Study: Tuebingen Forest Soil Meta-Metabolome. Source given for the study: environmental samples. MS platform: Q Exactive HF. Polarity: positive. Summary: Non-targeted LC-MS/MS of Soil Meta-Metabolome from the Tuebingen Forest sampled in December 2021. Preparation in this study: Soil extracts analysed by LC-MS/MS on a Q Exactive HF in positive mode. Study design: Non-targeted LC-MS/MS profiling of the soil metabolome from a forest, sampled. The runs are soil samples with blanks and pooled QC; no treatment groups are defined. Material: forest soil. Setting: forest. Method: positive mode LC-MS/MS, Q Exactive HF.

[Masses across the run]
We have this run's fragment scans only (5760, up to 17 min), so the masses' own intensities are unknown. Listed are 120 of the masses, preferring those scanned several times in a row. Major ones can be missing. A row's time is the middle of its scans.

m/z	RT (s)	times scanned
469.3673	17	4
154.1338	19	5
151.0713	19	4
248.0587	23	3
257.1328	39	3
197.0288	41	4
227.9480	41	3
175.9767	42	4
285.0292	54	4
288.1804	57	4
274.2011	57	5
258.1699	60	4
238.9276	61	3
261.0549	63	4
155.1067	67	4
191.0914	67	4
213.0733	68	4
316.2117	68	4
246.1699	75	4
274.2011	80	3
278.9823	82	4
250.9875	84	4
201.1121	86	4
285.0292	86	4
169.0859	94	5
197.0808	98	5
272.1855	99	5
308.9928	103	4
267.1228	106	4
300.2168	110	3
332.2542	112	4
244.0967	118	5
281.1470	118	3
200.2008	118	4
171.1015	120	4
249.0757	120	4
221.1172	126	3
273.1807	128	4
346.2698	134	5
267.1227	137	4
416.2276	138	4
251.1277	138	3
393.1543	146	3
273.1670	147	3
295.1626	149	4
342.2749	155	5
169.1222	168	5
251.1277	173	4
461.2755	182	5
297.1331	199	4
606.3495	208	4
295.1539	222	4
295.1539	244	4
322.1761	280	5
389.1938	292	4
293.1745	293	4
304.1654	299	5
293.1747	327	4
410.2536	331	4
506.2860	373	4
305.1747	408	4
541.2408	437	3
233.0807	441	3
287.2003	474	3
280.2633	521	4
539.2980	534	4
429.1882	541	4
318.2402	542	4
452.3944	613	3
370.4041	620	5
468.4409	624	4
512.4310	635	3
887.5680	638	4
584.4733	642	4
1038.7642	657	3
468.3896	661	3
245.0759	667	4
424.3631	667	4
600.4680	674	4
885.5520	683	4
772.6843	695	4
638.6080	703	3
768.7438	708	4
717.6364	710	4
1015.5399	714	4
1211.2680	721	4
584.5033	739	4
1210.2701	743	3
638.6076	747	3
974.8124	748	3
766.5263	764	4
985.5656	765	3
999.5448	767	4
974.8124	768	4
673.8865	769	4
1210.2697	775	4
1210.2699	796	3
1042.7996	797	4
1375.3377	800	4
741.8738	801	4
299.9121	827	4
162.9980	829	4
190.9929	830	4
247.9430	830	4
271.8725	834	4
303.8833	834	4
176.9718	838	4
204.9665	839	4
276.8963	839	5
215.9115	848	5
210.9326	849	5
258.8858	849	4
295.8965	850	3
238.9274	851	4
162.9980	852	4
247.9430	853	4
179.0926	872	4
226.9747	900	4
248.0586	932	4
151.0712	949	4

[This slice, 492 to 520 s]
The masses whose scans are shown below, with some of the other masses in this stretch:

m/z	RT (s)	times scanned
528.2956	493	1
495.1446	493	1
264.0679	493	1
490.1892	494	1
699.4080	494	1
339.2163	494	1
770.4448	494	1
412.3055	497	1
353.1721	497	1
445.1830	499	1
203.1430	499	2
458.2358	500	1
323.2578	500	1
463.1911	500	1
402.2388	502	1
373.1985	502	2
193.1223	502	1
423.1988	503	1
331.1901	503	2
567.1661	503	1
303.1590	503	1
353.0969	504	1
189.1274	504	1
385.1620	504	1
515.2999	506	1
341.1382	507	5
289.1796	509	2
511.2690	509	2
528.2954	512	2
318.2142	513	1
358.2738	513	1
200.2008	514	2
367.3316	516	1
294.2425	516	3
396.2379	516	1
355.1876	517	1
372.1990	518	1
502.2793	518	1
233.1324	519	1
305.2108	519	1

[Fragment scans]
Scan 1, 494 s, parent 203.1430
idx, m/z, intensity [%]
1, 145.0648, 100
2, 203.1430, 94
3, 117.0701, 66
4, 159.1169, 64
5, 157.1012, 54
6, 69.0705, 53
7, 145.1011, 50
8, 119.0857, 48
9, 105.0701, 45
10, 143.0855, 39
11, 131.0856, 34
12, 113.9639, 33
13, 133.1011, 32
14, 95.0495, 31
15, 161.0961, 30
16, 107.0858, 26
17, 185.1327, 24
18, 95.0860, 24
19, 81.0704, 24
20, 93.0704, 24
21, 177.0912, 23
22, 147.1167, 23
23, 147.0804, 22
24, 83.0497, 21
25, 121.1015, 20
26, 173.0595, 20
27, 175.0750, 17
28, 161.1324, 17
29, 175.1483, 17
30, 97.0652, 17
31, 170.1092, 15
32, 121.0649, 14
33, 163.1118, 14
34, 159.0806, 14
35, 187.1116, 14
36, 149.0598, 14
Composition C14H19O+; not identified further.
Assigned peaks:
- 203.1430 = precursor
- 187.1116 = C13H15O+
- 185.1327 = C14H17+
- 175.1483 = C13H19+
- 170.1092 = C13H14+•
- 163.1118 = C11H15O+
- 161.1324 = C12H17+
- 161.0961 = C11H13O+
- 159.0806 = C11H11O+
- 157.1012 = C12H13+
- 147.1167 = C11H15+
- 145.0648 = C10H9O+
- 143.0855 = C11H11+
- 121.0649 = C8H9O+
- 119.0857 = C9H11+
- 117.0701 = C9H9+
- 107.0858 = C8H11+
- 105.0701 = C8H9+
- 97.0652 = C6H9O+
- 95.0860 = C7H11+
- 95.0495 = C6H7O+
- 93.0704 = C7H9+
- 83.0497 = C5H7O+
- 81.0704 = C6H9+
- 69.0705 = C5H9+

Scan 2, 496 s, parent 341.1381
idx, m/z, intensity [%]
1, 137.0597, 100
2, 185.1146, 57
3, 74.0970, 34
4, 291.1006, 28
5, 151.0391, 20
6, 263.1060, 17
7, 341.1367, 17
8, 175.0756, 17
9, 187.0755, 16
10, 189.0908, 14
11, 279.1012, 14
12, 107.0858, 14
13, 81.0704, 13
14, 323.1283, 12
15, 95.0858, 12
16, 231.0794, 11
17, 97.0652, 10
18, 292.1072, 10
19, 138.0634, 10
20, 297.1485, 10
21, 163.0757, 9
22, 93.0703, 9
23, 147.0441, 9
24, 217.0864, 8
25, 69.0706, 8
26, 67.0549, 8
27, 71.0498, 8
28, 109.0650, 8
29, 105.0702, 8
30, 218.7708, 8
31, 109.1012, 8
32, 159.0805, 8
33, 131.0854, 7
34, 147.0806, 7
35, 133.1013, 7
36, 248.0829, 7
Composition C20H21O5+; not identified further.
Candidates, with the chance of each:
- 23% pinoresinol, COc1cc(C2OCC3C(c4ccc(O)c(OC)c4)OCC23)ccc1O as [M+H-H2O]+
- 3% COc1cc(C2OCC3C(c4ccc5c(c4)CO5)OCC23)ccc1O as [M+H]+
- 74% not listed
Assigned peaks:
- 341.1367 = precursor
- 323.1283 = C20H19O4+
- 297.1485 = C19H21O3+
- 217.0864 = C13H13O3+
- 189.0908 = C12H13O2+
- 187.0755 = C12H11O2+
- 175.0756 = C11H11O2+
- 163.0757 = C10H11O2+
- 159.0805 = C11H11O+
- 151.0391 = C8H7O3+
- 147.0441 = C9H7O2+
- 137.0597 = C8H9O2+
- 109.1012 = C8H13+
- 109.0650 = C7H9O+
- 107.0858 = C8H11+
- 105.0702 = C8H9+
- 97.0652 = C6H9O+
- 95.0858 = C7H11+
- 93.0703 = C7H9+
- 81.0704 = C6H9+
- 71.0498 = C4H7O+
- 69.0706 = C5H9+
- 67.0549 = C5H7+

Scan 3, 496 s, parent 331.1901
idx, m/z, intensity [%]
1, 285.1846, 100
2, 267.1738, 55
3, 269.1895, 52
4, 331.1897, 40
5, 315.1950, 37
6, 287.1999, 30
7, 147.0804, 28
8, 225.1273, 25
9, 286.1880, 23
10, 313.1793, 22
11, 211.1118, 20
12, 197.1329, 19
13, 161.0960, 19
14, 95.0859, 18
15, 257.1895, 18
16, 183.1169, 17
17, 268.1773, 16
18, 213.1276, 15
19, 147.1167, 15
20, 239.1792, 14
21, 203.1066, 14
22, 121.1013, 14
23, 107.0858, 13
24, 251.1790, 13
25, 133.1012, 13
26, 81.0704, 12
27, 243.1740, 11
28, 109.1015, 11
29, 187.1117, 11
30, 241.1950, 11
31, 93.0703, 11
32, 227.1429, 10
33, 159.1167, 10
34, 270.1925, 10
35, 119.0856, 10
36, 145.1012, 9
Composition C20H27O4+; not identified further.
Assigned peaks:
- 331.1897 = precursor
- 285.1846 = C19H25O2+
- 251.1790 = C19H23+
- 243.1740 = C17H23O+
- 241.1950 = C18H25+
- 239.1792 = C18H23+
- 227.1429 = C16H19O+
- 225.1273 = C16H17O+
- 213.1276 = C15H17O+
- 211.1118 = C15H15O+
- 203.1066 = C13H15O2+
- 197.1329 = C15H17+
- 187.1117 = C13H15O+
- 183.1169 = C14H15+
- 161.0960 = C11H13O+
- 147.1167 = C11H15+
- 119.0856 = C9H11+
- 109.1015 = C8H13+
- 107.0858 = C8H11+
- 95.0859 = C7H11+
- 93.0703 = C7H9+
- 81.0704 = C6H9+

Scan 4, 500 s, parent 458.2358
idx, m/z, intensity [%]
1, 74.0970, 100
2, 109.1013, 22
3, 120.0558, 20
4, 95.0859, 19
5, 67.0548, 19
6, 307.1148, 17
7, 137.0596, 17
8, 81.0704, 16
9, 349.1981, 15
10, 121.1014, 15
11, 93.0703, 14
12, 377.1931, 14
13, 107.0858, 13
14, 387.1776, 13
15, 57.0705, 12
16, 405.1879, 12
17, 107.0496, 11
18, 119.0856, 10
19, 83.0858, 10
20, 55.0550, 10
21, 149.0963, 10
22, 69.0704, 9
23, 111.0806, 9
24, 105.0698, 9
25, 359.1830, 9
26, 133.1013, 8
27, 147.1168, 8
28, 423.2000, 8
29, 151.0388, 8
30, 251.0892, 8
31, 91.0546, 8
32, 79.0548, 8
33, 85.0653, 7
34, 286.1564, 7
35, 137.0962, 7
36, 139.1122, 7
Small ions: 151.0388 C8H7O3+, 147.1168 C11H15+, 139.1122 C9H15O+, 137.0962 C9H13O+, 120.0558 C6H6N3+, 119.0856 C9H11+, 111.0806 C7H11O+, 109.1013 C8H13+, 107.0858 C8H11+, 107.0496 C7H7O+, 105.0698 C8H9+, 95.0859 C7H11+, 93.0703 C7H9+, 91.0546 C7H7+, 85.0653 C5H9O+, 83.0858 C6H11+, 81.0704 C6H9+, 79.0548 C6H7+, 74.0970 C4H12N+, 69.0704 C5H9+, 67.0548 C5H7+. No confident formula. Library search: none.

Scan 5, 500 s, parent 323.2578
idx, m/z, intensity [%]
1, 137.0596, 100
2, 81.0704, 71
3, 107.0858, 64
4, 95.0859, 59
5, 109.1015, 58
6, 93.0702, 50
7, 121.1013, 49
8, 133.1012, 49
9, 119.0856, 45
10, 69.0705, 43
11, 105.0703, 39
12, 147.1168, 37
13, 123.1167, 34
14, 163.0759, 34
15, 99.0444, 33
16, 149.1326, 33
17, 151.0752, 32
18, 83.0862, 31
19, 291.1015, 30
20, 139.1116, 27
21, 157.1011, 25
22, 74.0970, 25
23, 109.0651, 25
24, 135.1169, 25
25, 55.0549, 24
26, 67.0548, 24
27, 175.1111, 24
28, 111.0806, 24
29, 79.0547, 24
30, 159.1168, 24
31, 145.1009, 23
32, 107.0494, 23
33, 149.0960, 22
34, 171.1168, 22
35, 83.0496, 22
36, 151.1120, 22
Likely formula C20H34O3 ([M+H]+, ion C20H35O3+).
Assigned peaks:
- 171.1168 = C13H15+
- 163.0759 = C10H11O2+
- 157.1011 = C12H13+
- 151.1120 = C10H15O+
- 151.0752 = C9H11O2+
- 149.1326 = C11H17+
- 147.1168 = C11H15+
- 139.1116 = C9H15O+
- 137.0596 = C8H9O2+
- 135.1169 = C10H15+
- 123.1167 = C9H15+
- 119.0856 = C9H11+
- 111.0806 = C7H11O+
- 109.1015 = C8H13+
- 109.0651 = C7H9O+
- 107.0858 = C8H11+
- 107.0494 = C7H7O+
- 105.0703 = C8H9+
- 99.0444 = C5H7O2+
- 95.0859 = C7H11+
- 93.0702 = C7H9+
- 83.0862 = C6H11+
- 83.0496 = C5H7O+
- 81.0704 = C6H9+
- 79.0547 = C6H7+
- 69.0705 = C5H9+
- 67.0548 = C5H7+
- 55.0549 = C4H7+

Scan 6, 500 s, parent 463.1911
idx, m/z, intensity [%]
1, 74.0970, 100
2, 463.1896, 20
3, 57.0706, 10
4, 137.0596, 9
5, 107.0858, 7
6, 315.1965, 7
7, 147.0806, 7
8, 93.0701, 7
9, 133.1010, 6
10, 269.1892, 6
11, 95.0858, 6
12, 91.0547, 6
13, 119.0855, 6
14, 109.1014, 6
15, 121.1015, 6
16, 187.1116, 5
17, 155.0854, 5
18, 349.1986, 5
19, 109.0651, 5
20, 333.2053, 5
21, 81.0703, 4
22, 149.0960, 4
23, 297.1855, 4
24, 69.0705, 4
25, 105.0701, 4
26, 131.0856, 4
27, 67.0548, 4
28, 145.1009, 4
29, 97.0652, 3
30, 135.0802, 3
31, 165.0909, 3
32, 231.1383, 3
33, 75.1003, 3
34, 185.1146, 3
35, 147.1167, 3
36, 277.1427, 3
Small ions: 119.0855 C9H11+, 109.1014 C8H13+, 107.0858 C8H11+, 95.0858 C7H11+, 93.0701 C7H9+, 91.0547 C7H7+, 74.0970 C4H12N+. No confident formula. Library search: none.

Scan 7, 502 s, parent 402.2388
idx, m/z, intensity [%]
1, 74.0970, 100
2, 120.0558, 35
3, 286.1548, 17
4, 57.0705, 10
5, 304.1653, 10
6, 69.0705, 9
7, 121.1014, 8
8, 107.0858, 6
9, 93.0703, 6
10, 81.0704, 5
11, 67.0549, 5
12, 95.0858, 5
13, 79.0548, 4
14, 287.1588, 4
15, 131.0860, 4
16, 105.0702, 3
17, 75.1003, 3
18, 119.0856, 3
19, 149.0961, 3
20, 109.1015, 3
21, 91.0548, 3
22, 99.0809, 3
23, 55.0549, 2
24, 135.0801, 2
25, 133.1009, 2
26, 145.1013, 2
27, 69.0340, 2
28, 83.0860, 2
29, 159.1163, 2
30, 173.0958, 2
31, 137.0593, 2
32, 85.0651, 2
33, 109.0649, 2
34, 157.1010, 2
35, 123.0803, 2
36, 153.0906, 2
Formula candidates: C22H32N3O4+ 0.56. The first would be C22H31N3O4 as [M+H]+. If C22H32N3O4+: assigned ions: 304.1653 C16H22N3O3+, 286.1548 C16H20N3O2+, 120.0558 C6H6N3+, 107.0858 C8H11+, 95.0858 C7H11+, 93.0703 C7H9+, 81.0704 C6H9+, 79.0548 C6H7+, 74.0970 C4H12N+, 69.0705 C5H9+, 67.0549 C5H7+, 57.0705 C4H9+. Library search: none.

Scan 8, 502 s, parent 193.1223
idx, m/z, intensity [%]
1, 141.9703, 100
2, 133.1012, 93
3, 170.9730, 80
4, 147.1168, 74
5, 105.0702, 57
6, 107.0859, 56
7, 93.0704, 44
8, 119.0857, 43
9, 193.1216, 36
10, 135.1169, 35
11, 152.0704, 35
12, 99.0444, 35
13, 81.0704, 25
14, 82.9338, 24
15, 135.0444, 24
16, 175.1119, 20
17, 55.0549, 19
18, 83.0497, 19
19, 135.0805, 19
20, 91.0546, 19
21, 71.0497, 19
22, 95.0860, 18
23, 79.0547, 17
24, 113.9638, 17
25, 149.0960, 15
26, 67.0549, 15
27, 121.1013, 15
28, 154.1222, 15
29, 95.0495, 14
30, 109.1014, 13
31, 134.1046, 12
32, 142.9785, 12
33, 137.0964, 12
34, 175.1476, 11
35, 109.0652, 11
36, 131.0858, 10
Composition C12H17O2+; not identified further.
Assigned peaks:
- 193.1216 = precursor
- 175.1119 = C12H15O+
- 147.1168 = C11H15+
- 137.0964 = C9H13O+
- 135.1169 = C10H15+
- 135.0444 = C8H7O2+
- 119.0857 = C9H11+
- 109.1014 = C8H13+
- 109.0652 = C7H9O+
- 107.0859 = C8H11+
- 105.0702 = C8H9+
- 99.0444 = C5H7O2+
- 95.0860 = C7H11+
- 95.0495 = C6H7O+
- 93.0704 = C7H9+
- 91.0546 = C7H7+
- 83.0497 = C5H7O+
- 81.0704 = C6H9+
- 79.0547 = C6H7+
- 71.0497 = C4H7O+
- 67.0549 = C5H7+
- 55.0549 = C4H7+

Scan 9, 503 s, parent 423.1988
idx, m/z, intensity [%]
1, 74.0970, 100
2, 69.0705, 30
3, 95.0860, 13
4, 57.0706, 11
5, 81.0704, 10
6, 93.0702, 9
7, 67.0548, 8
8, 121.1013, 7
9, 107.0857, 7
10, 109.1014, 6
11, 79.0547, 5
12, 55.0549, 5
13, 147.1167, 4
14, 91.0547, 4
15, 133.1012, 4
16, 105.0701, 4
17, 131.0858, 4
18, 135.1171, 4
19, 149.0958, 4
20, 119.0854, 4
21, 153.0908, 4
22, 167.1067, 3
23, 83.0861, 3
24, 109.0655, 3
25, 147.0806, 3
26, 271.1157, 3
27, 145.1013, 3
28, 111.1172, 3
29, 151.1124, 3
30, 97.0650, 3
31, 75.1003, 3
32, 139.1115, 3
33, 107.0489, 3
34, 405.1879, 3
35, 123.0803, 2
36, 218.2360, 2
Best ion formula, uncertain: C20H32NaO8+. This spectrum alone may not be enough to confirm it. Much of the strong signal is not assigned to this ion.

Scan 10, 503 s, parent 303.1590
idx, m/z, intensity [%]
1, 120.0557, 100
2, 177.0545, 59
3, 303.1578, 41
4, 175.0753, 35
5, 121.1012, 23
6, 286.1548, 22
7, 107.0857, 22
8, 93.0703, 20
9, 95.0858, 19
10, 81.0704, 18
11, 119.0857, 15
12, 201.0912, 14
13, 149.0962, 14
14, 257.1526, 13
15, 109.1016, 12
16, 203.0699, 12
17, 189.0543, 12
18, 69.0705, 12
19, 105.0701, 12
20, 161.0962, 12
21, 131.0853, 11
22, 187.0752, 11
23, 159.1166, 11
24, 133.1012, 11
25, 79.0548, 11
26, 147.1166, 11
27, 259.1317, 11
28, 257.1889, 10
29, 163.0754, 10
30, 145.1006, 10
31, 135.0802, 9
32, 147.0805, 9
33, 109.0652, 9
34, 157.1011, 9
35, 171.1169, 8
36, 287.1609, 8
Best ion formula, uncertain: C18H23O4+. Another ion of the same compound would help confirm this.
Assigned peaks:
- 303.1578 = precursor
- 203.0699 = C12H11O3+
- 201.0912 = C13H13O2+
- 189.0543 = C11H9O3+
- 187.0752 = C12H11O2+
- 177.0545 = C10H9O3+
- 175.0753 = C11H11O2+
- 171.1169 = C13H15+
- 163.0754 = C10H11O2+
- 161.0962 = C11H13O+
- 157.1011 = C12H13+
- 147.1166 = C11H15+
- 119.0857 = C9H11+
- 109.1016 = C8H13+
- 109.0652 = C7H9O+
- 107.0857 = C8H11+
- 105.0701 = C8H9+
- 95.0858 = C7H11+
- 93.0703 = C7H9+
- 81.0704 = C6H9+
- 79.0548 = C6H7+
- 69.0705 = C5H9+

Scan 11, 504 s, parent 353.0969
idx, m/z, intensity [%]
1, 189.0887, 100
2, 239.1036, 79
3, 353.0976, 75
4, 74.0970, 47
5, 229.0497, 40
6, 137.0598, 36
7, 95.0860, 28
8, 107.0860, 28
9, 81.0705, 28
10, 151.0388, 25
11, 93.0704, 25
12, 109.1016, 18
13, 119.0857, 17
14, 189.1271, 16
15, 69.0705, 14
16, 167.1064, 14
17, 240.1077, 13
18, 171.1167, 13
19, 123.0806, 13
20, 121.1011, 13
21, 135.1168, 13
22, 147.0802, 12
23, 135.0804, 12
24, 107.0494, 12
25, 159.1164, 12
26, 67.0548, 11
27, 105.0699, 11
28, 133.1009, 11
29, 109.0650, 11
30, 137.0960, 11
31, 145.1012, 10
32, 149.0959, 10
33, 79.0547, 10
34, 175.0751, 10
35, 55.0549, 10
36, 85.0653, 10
Small ions: 171.1167 C13H15+, 151.0388 C8H7O3+, 137.0960 C9H13O+, 135.1168 C10H15+, 119.0857 C9H11+, 109.1016 C8H13+, 109.0650 C7H9O+, 107.0860 C8H11+, 107.0494 C7H7O+, 105.0699 C8H9+, 95.0860 C7H11+, 93.0704 C7H9+, 85.0653 C5H9O+, 81.0705 C6H9+, 79.0547 C6H7+, 74.0970 C4H12N+, 69.0705 C5H9+, 67.0548 C5H7+. No confident formula. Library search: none.

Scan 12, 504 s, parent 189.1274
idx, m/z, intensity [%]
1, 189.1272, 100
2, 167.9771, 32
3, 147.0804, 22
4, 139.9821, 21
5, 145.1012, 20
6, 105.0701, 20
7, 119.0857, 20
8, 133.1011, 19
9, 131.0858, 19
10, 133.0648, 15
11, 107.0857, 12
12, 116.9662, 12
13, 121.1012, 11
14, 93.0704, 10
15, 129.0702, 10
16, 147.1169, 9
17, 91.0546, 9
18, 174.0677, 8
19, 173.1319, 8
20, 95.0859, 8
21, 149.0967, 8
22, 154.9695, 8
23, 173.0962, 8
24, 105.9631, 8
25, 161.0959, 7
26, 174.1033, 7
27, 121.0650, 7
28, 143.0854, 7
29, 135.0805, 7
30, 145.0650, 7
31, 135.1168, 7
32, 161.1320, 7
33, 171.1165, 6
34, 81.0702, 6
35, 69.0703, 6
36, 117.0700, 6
Best ion formula, uncertain: C13H17O+.
Assigned peaks:
- 189.1272 = precursor
- 174.1033 = C12H14O+•
- 173.0962 = C12H13O+
- 171.1165 = C13H15+
- 161.1320 = C12H17+
- 161.0959 = C11H13O+
- 147.1169 = C11H15+
- 145.0650 = C10H9O+
- 143.0854 = C11H11+
- 135.1168 = C10H15+
- 133.0648 = C9H9O+
- 129.0702 = C10H9+
- 121.0650 = C8H9O+
- 119.0857 = C9H11+
- 117.0700 = C9H9+
- 107.0857 = C8H11+
- 105.0701 = C8H9+
- 95.0859 = C7H11+
- 93.0704 = C7H9+
- 91.0546 = C7H7+
- 81.0702 = C6H9+
- 69.0703 = C5H9+

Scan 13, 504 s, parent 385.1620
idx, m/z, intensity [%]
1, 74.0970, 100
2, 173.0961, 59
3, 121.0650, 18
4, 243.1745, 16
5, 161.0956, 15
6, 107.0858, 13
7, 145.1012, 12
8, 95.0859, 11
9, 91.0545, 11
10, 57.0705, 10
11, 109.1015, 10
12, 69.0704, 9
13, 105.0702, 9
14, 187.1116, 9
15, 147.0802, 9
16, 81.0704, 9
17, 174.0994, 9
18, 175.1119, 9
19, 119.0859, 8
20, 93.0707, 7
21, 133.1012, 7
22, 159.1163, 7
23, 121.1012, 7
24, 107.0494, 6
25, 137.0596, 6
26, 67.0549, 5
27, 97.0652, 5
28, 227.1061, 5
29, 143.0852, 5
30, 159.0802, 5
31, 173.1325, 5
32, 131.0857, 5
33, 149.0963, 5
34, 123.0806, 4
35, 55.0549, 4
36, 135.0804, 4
Best ion formula, uncertain: C20H26NaO6+.
Assigned peaks:
- 243.1745 = C17H23O+
- 187.1116 = C13H15O+
- 175.1119 = C12H15O+
- 173.1325 = C13H17+
- 173.0961 = C12H13O+
- 161.0956 = C11H13O+
- 159.0802 = C11H11O+
- 143.0852 = C11H11+
- 137.0596 = C8H9O2+
- 121.0650 = C8H9O+
- 119.0859 = C9H11+
- 109.1015 = C8H13+
- 107.0858 = C8H11+
- 107.0494 = C7H7O+
- 105.0702 = C8H9+
- 97.0652 = C6H9O+
- 95.0859 = C7H11+
- 93.0707 = C7H9+
- 91.0545 = C7H7+
- 81.0704 = C6H9+
- 69.0704 = C5H9+
- 67.0549 = C5H7+
- 57.0705 = C4H9+
- 55.0549 = C4H7+

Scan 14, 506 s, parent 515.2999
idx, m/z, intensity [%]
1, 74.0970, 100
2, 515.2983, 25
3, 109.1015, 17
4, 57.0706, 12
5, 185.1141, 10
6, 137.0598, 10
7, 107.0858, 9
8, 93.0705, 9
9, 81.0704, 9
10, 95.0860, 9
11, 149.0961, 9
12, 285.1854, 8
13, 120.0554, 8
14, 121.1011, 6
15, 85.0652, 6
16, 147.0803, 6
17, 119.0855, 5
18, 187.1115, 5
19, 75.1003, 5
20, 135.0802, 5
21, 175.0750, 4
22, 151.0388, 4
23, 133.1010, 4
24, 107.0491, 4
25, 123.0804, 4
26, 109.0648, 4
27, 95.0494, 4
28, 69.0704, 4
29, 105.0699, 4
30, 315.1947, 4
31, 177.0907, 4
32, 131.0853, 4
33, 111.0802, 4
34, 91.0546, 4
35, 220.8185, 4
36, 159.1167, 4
Best ion formula, uncertain: C30H43O7+. Much of the strong signal is not assigned to this ion.

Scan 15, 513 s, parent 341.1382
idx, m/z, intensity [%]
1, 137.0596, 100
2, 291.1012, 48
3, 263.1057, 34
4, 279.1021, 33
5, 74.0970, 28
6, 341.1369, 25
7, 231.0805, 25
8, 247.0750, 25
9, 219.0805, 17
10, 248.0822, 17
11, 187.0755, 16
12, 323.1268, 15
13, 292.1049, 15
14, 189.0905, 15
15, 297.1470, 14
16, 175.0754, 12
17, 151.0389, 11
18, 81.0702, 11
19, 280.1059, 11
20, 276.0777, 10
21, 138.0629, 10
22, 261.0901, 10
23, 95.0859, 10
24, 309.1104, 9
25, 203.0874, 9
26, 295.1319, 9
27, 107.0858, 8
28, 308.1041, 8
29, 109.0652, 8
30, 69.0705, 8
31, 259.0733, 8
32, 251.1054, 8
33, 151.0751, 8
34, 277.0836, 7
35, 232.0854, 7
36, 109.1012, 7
Composition C20H21O5+; not identified further.
Assigned peaks:
- 341.1369 = precursor
- 279.1021 = C18H15O3+
- 247.0750 = C17H11O2+
- 231.0805 = C17H11O+
- 219.0805 = C16H11O+
- 189.0905 = C12H13O2+
- 187.0755 = C12H11O2+
- 175.0754 = C11H11O2+
- 151.0751 = C9H11O2+
- 151.0389 = C8H7O3+
- 137.0596 = C8H9O2+
- 109.1012 = C8H13+
- 109.0652 = C7H9O+
- 107.0858 = C8H11+
- 95.0859 = C7H11+
- 81.0702 = C6H9+
- 69.0705 = C5H9+

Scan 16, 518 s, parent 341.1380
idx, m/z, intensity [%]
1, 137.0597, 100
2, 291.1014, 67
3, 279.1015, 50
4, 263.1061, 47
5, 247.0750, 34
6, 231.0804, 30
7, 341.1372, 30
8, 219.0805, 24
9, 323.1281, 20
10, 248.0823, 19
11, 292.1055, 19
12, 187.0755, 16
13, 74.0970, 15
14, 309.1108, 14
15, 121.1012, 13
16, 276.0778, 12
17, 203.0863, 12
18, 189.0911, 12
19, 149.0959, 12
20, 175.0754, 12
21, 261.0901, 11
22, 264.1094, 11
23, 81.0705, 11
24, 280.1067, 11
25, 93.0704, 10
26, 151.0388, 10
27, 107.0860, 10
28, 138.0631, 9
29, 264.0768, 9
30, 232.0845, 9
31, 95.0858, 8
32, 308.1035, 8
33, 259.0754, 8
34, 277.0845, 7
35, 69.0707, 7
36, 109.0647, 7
Composition C20H21O5+; not identified further.
Assigned peaks:
- 341.1372 = precursor
- 323.1281 = C20H19O4+
- 291.1014 = C19H15O3+
- 279.1015 = C18H15O3+
- 276.0778 = C18H12O3+•
- 259.0754 = C18H11O2+
- 247.0750 = C17H11O2+
- 231.0804 = C17H11O+
- 219.0805 = C16H11O+
- 203.0863 = C16H11+
- 189.0911 = C12H13O2+
- 187.0755 = C12H11O2+
- 175.0754 = C11H11O2+
- 151.0388 = C8H7O3+
- 137.0597 = C8H9O2+
- 109.0647 = C7H9O+
- 107.0860 = C8H11+
- 95.0858 = C7H11+
- 93.0704 = C7H9+
- 81.0705 = C6H9+
- 69.0707 = C5H9+

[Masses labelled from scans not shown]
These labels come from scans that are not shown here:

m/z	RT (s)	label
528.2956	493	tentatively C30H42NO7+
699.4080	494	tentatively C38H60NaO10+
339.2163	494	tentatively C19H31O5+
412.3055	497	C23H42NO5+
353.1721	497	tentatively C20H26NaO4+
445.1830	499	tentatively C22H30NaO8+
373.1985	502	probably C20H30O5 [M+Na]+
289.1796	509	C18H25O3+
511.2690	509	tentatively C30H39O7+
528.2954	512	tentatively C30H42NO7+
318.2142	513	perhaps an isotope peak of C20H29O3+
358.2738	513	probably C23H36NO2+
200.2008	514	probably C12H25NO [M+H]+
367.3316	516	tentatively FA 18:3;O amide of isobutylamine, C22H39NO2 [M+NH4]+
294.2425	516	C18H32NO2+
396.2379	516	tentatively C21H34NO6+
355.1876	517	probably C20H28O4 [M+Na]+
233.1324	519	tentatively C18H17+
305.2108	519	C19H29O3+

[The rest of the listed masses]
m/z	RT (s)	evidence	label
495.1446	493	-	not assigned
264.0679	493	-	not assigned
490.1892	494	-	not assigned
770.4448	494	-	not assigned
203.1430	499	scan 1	C14H19O+
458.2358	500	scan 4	not assigned
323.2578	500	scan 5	probably C20H34O3 [M+H]+
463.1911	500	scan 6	not assigned
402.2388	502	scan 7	not assigned
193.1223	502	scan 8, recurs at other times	C12H17O2+ (perhaps background, or a peak's tail)
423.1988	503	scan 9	tentatively C20H32NaO8+ (the spectrum may be mixed)
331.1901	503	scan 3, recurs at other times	C20H27O4+ (perhaps background, or a peak's tail)
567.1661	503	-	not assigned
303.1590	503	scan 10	tentatively C18H23O4+
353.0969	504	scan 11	not assigned
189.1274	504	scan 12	tentatively C13H17O+
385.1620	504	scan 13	tentatively C20H26NaO6+
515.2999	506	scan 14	tentatively C30H43O7+ (the spectrum may be mixed)
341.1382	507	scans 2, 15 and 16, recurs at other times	C20H21O5+ (perhaps background, or a peak's tail)
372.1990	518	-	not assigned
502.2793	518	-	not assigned